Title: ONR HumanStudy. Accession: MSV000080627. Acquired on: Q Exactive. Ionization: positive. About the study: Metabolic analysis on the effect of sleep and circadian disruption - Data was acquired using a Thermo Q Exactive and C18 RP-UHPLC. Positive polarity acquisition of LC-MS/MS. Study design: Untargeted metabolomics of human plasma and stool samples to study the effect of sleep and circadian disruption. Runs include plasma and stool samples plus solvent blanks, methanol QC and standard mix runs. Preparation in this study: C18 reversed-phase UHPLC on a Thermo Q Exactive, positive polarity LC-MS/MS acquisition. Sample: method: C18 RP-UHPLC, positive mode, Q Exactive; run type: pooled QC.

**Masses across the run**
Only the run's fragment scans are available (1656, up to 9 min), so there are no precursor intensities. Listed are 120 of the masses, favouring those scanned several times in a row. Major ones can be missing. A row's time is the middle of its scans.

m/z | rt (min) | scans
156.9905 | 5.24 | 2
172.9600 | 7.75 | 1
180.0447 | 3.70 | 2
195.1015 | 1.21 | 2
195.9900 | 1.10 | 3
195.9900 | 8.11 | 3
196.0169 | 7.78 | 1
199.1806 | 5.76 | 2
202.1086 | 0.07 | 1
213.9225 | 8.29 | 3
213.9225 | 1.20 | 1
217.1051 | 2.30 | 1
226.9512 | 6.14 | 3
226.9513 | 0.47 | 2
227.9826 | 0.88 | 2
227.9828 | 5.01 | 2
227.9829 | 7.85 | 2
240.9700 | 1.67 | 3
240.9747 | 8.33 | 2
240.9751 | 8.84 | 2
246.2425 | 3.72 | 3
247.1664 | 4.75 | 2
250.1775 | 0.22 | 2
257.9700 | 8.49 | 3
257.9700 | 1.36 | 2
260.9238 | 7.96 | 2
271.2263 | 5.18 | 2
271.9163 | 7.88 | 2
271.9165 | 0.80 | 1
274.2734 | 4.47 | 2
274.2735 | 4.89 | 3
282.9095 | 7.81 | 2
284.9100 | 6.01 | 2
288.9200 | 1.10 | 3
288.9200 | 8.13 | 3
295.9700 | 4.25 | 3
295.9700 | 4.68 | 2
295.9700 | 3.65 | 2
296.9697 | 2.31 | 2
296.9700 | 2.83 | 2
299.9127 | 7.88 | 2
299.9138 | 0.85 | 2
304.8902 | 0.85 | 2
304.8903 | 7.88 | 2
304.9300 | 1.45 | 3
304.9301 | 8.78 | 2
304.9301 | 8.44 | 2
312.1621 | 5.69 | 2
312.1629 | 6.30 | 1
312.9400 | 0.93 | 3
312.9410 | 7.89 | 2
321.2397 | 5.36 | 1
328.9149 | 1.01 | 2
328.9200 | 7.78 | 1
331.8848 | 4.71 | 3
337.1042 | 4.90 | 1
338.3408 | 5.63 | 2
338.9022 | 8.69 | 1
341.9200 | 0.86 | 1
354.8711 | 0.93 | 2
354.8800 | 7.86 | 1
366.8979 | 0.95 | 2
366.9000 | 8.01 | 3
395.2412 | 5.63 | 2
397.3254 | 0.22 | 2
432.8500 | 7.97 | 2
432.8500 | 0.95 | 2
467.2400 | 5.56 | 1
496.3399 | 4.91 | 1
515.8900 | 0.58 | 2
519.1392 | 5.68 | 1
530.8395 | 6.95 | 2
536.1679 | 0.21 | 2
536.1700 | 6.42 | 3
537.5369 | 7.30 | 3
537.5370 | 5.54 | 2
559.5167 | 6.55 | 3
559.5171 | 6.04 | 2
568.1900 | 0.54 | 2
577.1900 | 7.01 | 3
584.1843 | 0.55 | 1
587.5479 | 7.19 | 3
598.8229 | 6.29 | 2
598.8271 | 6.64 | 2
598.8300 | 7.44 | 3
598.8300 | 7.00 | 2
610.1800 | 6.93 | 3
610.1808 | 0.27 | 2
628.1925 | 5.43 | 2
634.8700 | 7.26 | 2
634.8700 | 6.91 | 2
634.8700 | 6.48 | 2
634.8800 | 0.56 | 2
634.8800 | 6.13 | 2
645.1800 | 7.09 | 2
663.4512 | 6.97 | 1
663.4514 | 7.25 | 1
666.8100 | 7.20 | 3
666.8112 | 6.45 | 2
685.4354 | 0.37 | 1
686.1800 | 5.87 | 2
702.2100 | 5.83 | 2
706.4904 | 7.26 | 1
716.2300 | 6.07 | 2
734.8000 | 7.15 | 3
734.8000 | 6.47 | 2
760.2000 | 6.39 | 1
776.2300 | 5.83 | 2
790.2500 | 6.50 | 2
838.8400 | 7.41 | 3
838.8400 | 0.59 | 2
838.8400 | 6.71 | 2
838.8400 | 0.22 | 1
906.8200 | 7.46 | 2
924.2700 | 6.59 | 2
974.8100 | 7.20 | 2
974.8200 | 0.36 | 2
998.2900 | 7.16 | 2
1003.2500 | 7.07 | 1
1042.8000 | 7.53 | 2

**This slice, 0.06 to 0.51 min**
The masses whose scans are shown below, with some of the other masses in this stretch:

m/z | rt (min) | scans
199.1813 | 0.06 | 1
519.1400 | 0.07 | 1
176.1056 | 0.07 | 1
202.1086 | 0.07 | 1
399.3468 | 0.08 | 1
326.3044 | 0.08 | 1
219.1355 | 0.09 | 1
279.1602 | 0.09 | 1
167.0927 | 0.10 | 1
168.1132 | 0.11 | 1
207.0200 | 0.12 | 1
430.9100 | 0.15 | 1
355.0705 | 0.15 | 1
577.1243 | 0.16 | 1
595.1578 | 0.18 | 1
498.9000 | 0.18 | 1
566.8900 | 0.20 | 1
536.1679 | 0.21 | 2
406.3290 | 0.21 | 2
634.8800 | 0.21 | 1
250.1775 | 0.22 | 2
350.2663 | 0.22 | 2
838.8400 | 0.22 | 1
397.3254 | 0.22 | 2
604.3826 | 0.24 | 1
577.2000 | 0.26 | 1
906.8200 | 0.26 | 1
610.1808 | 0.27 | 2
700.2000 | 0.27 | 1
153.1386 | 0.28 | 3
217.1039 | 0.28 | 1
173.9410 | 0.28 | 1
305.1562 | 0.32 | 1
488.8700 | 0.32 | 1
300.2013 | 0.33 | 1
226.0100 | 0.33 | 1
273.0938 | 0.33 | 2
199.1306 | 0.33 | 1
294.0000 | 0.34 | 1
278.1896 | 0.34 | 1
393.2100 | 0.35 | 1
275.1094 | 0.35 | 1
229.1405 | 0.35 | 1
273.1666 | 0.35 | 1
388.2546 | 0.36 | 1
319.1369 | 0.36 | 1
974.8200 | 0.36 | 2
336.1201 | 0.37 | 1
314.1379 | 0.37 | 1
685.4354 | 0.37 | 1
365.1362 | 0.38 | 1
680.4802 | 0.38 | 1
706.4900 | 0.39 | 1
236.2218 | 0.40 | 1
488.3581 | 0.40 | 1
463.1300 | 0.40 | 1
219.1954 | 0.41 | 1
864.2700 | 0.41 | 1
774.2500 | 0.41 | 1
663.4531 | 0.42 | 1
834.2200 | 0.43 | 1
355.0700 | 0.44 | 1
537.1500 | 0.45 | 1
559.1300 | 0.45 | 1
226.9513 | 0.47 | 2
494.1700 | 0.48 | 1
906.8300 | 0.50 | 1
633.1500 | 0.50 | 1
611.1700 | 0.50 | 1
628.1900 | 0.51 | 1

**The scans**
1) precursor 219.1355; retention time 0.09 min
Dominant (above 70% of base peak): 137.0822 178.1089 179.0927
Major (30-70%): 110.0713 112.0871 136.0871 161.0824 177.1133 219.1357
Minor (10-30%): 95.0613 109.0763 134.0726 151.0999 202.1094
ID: Composition C10H15N6+; not identified further. Confidence 0.97.
Peak formulas, by exact mass: m/z 219.1357 C10H15N6+ (precursor); m/z 202.1094 C10H12N5+ loss of NH3; m/z 178.1089 C8H12N5+ loss of C2H3N; m/z 161.0824 C8H9N4+ loss of C2H6N2; m/z 137.0822 C6H9N4+ loss of C4H6N2; m/z 136.0871 C7H10N3+ loss of C3H5N3; m/z 134.0726 C7H8N3+ loss of C3H7N3; m/z 112.0871 C5H10N3+; m/z 110.0713 C5H8N3+; m/z 109.0763 C6H9N2+; m/z 95.0613 C5H7N2+

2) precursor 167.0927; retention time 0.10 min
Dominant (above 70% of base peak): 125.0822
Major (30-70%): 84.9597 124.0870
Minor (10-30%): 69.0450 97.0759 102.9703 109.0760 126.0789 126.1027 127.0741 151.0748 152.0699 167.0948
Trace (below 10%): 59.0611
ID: Ion formula probably C7H11N4O+. Confidence 0.55.
Peak formulas, by exact mass: m/z 125.0822 C5H9N4+ loss of C2H2O; m/z 124.0870 C6H10N3+ loss of HNCO; m/z 109.0760 C6H9N2+ loss of CH2N2O; m/z 97.0759 C5H9N2+ loss of C2H2N2O; m/z 69.0450 C3H5N2+ loss of C4H6N2O; m/z 59.0611 C2H7N2+

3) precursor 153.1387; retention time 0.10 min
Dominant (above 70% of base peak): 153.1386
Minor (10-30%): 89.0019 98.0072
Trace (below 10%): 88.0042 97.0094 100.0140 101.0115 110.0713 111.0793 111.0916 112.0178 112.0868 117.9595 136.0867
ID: Composition C9H17N2+; not identified further. This ion alone may not settle the call.

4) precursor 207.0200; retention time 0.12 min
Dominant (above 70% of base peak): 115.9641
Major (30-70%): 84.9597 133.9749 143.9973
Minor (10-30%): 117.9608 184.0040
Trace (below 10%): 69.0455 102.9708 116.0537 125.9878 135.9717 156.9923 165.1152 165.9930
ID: Likely inorganic or metal-containing ion. Confidence 0.80.

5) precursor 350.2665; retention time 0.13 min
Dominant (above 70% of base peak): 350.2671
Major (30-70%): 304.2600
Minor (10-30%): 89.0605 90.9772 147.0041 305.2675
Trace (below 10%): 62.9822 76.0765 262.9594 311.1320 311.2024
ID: Formula candidates: C21H36NO3+, score 0.60. Top candidate: [M+H]+ of C21H35NO3. If C21H36NO3+: assigned ions: 304.2600 C20H34NO+, 76.0765 C3H10NO+. Losses from the precursor: CH2O2 to 304.2600.

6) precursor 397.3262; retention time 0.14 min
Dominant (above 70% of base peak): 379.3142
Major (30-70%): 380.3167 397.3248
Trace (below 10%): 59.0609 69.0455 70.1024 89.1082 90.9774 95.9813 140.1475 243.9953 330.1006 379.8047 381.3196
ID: Ion formula probably C18H42N6NaO2+. This ion alone may not settle the call. Confidence 0.55.
Peak formulas, by exact mass: m/z 397.3248 C18H42N6NaO2+ (precursor); m/z 379.3142 C18H40N6NaO+ loss of H2O; m/z 69.0455 C3H5N2+; m/z 59.0609 C2H7N2+

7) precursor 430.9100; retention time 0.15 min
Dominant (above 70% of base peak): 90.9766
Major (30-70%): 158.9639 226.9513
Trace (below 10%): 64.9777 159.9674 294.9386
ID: Likely salt cluster ion. Confidence 0.80.

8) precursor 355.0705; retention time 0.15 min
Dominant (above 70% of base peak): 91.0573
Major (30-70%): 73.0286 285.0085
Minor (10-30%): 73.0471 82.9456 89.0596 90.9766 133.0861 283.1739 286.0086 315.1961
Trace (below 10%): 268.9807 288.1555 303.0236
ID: No annotation.

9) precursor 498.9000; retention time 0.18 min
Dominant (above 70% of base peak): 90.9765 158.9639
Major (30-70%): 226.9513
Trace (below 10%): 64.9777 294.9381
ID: Likely salt cluster ion. Confidence 0.96.

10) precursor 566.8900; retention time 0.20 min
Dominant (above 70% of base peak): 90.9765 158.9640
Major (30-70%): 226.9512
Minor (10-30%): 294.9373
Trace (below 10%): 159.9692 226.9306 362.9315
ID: Likely salt cluster ion. Confidence 0.80.

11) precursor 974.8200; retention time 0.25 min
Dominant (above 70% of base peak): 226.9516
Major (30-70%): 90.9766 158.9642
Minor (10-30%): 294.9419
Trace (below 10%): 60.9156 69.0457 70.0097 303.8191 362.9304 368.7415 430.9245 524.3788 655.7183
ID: Likely salt cluster ion. This scan alone may not settle the call. Confidence 0.74.

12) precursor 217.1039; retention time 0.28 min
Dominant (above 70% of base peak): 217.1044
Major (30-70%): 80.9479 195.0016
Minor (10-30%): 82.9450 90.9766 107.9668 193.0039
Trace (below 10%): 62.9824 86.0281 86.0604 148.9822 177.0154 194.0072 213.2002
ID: Ion formula probably C8H18NaO5+. Possibly formed in the source. Some main peaks are unassigned, so the spectrum may be mixed.

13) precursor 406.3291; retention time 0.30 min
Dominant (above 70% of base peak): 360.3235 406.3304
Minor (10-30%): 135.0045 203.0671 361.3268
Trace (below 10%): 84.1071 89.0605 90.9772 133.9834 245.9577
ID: Losses from the precursor: CH2O2 to 360.3235.

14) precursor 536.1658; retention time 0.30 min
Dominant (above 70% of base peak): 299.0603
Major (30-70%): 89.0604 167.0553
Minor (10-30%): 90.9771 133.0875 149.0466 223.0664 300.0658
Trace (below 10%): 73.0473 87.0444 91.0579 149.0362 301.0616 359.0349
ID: Likely siloxane background ion. Confidence 0.95.

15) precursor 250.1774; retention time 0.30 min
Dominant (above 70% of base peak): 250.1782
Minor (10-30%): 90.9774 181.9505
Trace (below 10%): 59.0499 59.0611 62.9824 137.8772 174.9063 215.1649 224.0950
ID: Ion formula probably C15H24NO2+. This scan alone may not settle the call.

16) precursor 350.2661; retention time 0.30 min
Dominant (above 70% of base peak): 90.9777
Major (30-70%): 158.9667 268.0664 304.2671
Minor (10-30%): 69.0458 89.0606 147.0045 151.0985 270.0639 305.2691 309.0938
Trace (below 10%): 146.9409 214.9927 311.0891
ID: Not annotated.

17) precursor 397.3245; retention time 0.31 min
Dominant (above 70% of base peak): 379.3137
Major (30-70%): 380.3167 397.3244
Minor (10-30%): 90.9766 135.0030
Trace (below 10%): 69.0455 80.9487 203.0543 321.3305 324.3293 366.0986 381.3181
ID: [2M+Na]+ of C9H21N3O; a weak lead is N1-Acetylspermidine, CC(=O)NCCCNCCCCN or something close to it. This ion alone may not settle the call. Confidence 0.57.
Peak formulas, by exact mass: m/z 397.3244 C18H42N6NaO2+ (precursor); m/z 379.3137 C18H40N6NaO+ loss of H2O; m/z 69.0455 C3H5N2+

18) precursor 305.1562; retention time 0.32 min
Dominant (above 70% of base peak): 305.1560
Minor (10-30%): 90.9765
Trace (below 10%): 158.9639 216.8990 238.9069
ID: Composition C12H26NaO7+; not identified further. This ion alone may not settle the call.

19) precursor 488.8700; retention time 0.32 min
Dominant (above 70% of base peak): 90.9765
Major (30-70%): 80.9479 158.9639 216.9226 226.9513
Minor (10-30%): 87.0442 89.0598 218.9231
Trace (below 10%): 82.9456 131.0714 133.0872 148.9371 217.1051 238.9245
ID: Likely inorganic or metal-containing ion. Confidence 0.80.

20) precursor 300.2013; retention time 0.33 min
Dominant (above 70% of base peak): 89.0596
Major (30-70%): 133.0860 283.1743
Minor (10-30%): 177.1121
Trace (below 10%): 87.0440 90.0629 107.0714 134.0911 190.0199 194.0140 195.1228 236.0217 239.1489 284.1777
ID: C12H26O7, seen as [M+NH4]+; assigned to Hexaethylene glycol, OCCOCCOCCOCCOCCOCCO. Confidence 0.93. Class: Organooxygen compounds.
Peak formulas, by exact mass: m/z 283.1743 C12H27O7+ loss of NH3; m/z 133.0860 C6H13O3+ from *CCOCCOCCO; m/z 89.0596 C4H9O2+ from *CCOCCO
Chance of each structure for C12H26O7 [M+NH4]+: Hexaethylene glycol, OCCOCCOCCOCCOCCOCCO, p=0.93; other, p=0.07

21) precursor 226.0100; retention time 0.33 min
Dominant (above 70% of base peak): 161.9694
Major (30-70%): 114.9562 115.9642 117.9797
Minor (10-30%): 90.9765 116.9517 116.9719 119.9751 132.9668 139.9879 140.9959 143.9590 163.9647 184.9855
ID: Likely inorganic or metal-containing ion. Confidence 0.80.

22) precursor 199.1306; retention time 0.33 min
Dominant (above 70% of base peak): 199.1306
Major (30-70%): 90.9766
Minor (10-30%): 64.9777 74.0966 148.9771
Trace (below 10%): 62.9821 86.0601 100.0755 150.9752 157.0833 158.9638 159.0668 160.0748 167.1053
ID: Not annotated.

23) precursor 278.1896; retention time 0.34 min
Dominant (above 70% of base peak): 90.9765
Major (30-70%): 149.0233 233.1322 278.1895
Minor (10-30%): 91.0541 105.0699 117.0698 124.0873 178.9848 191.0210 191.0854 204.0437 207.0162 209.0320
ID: Composition C20H24N+; not identified further. This scan alone may not settle the call. Some main peaks are unassigned, so the spectrum may be mixed.

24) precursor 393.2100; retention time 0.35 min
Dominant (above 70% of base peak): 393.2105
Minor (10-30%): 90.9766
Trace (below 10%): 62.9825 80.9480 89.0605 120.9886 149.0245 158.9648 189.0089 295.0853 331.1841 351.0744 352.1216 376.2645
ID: Composition C16H34NaO9+; not identified further. This ion alone may not settle the call.

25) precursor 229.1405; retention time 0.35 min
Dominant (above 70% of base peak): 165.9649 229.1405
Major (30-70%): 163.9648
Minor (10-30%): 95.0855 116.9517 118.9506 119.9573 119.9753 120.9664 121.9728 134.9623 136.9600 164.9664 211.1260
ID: No confident match or formula.

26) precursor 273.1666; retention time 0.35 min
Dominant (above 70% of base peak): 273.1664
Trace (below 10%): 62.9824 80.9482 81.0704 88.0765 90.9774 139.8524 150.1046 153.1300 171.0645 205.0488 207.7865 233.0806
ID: Not annotated.

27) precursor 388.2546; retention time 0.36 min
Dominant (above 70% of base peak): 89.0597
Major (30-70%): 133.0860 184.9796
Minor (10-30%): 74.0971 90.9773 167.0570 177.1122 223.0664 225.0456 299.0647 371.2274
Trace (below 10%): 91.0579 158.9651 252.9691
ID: Composition C16H38NO9+; not identified further. Confidence 0.96. Class: Organooxygen compounds. This scan alone may not settle the call.
Peak formulas, by exact mass: m/z 371.2274 C16H35O9+ loss of NH3; m/z 177.1122 C8H17O4+; m/z 133.0860 C6H13O3+; m/z 89.0597 C4H9O2+

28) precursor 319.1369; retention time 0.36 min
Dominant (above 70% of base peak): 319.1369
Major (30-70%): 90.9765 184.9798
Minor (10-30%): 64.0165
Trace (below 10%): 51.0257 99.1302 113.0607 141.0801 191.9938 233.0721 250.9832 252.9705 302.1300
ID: Ion formula probably C15H19N4O4+. This scan alone may not settle the call.

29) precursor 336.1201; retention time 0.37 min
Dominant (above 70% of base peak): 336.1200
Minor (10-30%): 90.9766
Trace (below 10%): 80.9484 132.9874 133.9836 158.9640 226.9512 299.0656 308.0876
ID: Composition C18H19NNaO4+; not identified further. This ion alone may not settle the call.

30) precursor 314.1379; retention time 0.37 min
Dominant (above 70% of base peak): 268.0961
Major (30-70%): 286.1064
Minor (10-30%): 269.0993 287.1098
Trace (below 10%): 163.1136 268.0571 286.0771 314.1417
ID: C18H19NO4, seen as [M+H]+; assigned to Coumarin 314, CCOC(=O)c1cc2cc3c4c(c2oc1=O)CCCN4CCC3. Confidence 0.93. Class: Coumarins and derivatives.
Peak formulas, by exact mass: m/z 314.1417 C18H20NO4+ (precursor); m/z 286.1064 C16H16NO4+ loss of C2H4; m/z 268.0961 C16H14NO3+ loss of C2H6O
Chance of each structure for C18H19NO4 [M+H]+: Coumarin 314, CCOC(=O)c1cc2cc3c4c(c2oc1=O)CCCN4CCC3, p=0.93; other, p=0.07

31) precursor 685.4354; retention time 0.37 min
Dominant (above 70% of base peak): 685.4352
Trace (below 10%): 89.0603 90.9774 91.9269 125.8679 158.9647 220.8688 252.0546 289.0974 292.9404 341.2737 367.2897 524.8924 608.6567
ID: Composition C42H63NaO4P+; not identified further. This ion alone may not settle the call.

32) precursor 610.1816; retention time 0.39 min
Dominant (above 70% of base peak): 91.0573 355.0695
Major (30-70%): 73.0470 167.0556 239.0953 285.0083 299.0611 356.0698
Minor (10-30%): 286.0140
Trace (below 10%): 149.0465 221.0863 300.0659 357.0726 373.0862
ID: Likely siloxane background ion. Confidence 0.95.

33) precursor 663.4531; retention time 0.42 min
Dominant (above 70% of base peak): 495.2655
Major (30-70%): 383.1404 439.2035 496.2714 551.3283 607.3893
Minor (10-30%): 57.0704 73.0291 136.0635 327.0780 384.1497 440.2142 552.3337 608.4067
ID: [M+H]+ of C42H63O4P. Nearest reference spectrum Tris(2,4-di-tert-butylphenyl)phosphate, CC(C)(C)c1ccc(OP(=O)(Oc2ccc(C(C)(C)C)cc2C(C)(C)C)Oc2ccc(C(C)(C)C)cc2C(C)(C)C)c(C(C)(C)C)c1; the fit is partial, so an isomer is as likely. (Organic acids and derivatives > Organic phosphoric acids and derivatives).
Peak formulas, by exact mass: m/z 607.3893 C38H56O4P+ loss of C4H8; m/z 551.3283 C34H48O4P+; m/z 495.2655 C30H40O4P+; m/z 439.2035 C26H32O4P+; m/z 383.1404 C22H24O4P+

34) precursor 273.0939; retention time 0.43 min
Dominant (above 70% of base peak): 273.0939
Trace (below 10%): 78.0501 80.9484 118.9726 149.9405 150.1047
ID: Ion formula probably C12H17O7+. This scan alone may not settle the call. Confidence 0.62.

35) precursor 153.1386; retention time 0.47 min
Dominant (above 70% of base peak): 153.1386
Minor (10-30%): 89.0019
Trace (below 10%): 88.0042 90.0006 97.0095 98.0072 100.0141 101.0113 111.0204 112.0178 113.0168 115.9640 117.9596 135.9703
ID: Ion formula probably C9H17N2+. This ion alone may not settle the call.

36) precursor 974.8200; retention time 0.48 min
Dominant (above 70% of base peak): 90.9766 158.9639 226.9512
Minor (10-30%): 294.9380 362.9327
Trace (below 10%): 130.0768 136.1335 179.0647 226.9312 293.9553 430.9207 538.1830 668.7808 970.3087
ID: Likely salt cluster ion. Confidence 0.88.

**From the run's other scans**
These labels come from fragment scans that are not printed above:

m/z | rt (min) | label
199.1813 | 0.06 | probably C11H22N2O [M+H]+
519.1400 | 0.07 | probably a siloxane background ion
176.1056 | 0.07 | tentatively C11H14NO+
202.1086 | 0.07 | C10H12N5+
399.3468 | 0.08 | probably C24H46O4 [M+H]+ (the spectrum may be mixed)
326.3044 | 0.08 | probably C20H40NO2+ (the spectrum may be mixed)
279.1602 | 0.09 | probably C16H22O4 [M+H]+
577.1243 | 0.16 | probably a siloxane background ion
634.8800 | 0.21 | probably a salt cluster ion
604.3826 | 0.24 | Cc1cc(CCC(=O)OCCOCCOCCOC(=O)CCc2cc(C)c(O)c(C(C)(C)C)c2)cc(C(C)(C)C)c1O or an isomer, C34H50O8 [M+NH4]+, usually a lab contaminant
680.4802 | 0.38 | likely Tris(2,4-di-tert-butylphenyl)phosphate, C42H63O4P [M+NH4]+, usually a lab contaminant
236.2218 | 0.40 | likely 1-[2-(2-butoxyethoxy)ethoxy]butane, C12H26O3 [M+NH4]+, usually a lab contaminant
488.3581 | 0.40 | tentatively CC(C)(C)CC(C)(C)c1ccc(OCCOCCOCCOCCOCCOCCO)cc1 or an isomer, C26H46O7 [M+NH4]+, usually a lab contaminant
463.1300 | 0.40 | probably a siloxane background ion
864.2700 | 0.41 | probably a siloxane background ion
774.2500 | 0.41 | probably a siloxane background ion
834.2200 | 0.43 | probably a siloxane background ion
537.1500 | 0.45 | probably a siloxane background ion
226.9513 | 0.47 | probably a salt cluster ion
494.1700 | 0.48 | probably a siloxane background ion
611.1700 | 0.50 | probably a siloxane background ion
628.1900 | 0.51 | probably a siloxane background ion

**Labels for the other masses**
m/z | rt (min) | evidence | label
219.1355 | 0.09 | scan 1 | C10H15N6+
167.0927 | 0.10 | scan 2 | tentatively C7H11N4O+
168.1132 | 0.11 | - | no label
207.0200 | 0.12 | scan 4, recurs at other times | probably an inorganic or metal-containing ion (perhaps background, or a peak's tail)
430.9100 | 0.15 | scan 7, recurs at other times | probably a salt cluster ion (perhaps background, or a peak's tail)
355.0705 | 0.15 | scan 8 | no label
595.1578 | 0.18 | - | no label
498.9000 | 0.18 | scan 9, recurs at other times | probably a salt cluster ion (perhaps background, or a peak's tail)
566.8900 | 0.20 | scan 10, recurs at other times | probably a salt cluster ion (perhaps background, or a peak's tail)
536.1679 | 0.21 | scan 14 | probably a siloxane background ion
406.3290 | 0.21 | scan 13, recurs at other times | no label (perhaps background, or a peak's tail)
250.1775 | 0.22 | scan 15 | tentatively C15H24NO2+
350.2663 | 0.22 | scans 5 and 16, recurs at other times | no label (perhaps background, or a peak's tail)
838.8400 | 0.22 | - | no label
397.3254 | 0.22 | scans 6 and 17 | tentatively N1-Acetylspermidine or an isomer, C9H21N3O [2M+Na]+
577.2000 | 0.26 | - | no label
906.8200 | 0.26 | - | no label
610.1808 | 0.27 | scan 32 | probably a siloxane background ion
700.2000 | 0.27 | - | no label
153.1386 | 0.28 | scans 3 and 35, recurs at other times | probably C9H17N2+ (perhaps background, or a peak's tail)
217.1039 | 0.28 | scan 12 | tentatively C8H18NaO5+ (the spectrum may be mixed)
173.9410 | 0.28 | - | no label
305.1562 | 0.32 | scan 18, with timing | probably [M+Na]+ of the molecule that gives 300.2013 (Hexaethylene glycol), usually a lab contaminant
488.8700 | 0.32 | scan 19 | probably an inorganic or metal-containing ion
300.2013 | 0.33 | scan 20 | Hexaethylene glycol, C12H26O7 [M+NH4]+, usually a lab contaminant
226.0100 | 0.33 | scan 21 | probably an inorganic or metal-containing ion
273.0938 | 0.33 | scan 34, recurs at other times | tentatively C12H17O7+ (perhaps background, or a peak's tail)
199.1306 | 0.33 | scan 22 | no label
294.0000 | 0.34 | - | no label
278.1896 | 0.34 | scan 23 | probably C20H24N+ (the spectrum may be mixed)
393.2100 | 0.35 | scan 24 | probably C16H34NaO9+
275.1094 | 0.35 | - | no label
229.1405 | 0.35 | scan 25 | no label
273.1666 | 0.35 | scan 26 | no label
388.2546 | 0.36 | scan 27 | probably C16H38NO9+
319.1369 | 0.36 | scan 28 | tentatively C15H19N4O4+
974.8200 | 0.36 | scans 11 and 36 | probably a salt cluster ion
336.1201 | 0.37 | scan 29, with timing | probably [M+Na]+ of the molecule that gives 314.1379 (Coumarin 314), usually a lab contaminant
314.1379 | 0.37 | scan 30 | Coumarin 314, C18H19NO4 [M+H]+, usually a lab contaminant
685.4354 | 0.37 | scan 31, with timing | probably [M+Na]+ of the molecule that gives 680.4802 (likely Tris(2,4-di-tert-butylphenyl)phosphate), usually a lab contaminant
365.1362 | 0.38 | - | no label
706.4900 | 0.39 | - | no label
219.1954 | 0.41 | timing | probably [M+H]+ of the molecule that gives 236.2218 (likely 1-[2-(2-butoxyethoxy)ethoxy]butane), usually a lab contaminant
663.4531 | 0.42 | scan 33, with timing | probably [M+H]+ of the molecule that gives 680.4802 (likely Tris(2,4-di-tert-butylphenyl)phosphate), usually a lab contaminant
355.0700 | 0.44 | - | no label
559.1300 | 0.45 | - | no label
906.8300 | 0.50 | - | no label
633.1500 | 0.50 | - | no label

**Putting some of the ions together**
- At 0.33 min, 2 masses probably come from one molecule, Hexaethylene glycol (C12H26O7), usually a lab contaminant: 300.2013 [M+NH4]+ and 305.1562 [M+Na]+.
- At 0.37 min, 2 masses probably come from one molecule, Coumarin 314 (C18H19NO4), usually a lab contaminant: 314.1379 [M+H]+ and 336.1201 [M+Na]+.
- At 0.38 min, 3 masses probably come from one molecule, likely Tris(2,4-di-tert-butylphenyl)phosphate (C42H63O4P), usually a lab contaminant: 680.4802 [M+NH4]+, 663.4531 [M+H]+ and 685.4354 [M+Na]+.
- At 0.40 min, 2 masses probably come from one molecule, likely 1-[2-(2-butoxyethoxy)ethoxy]butane (C12H26O3), usually a lab contaminant: 236.2218 [M+NH4]+ and 219.1954 [M+H]+.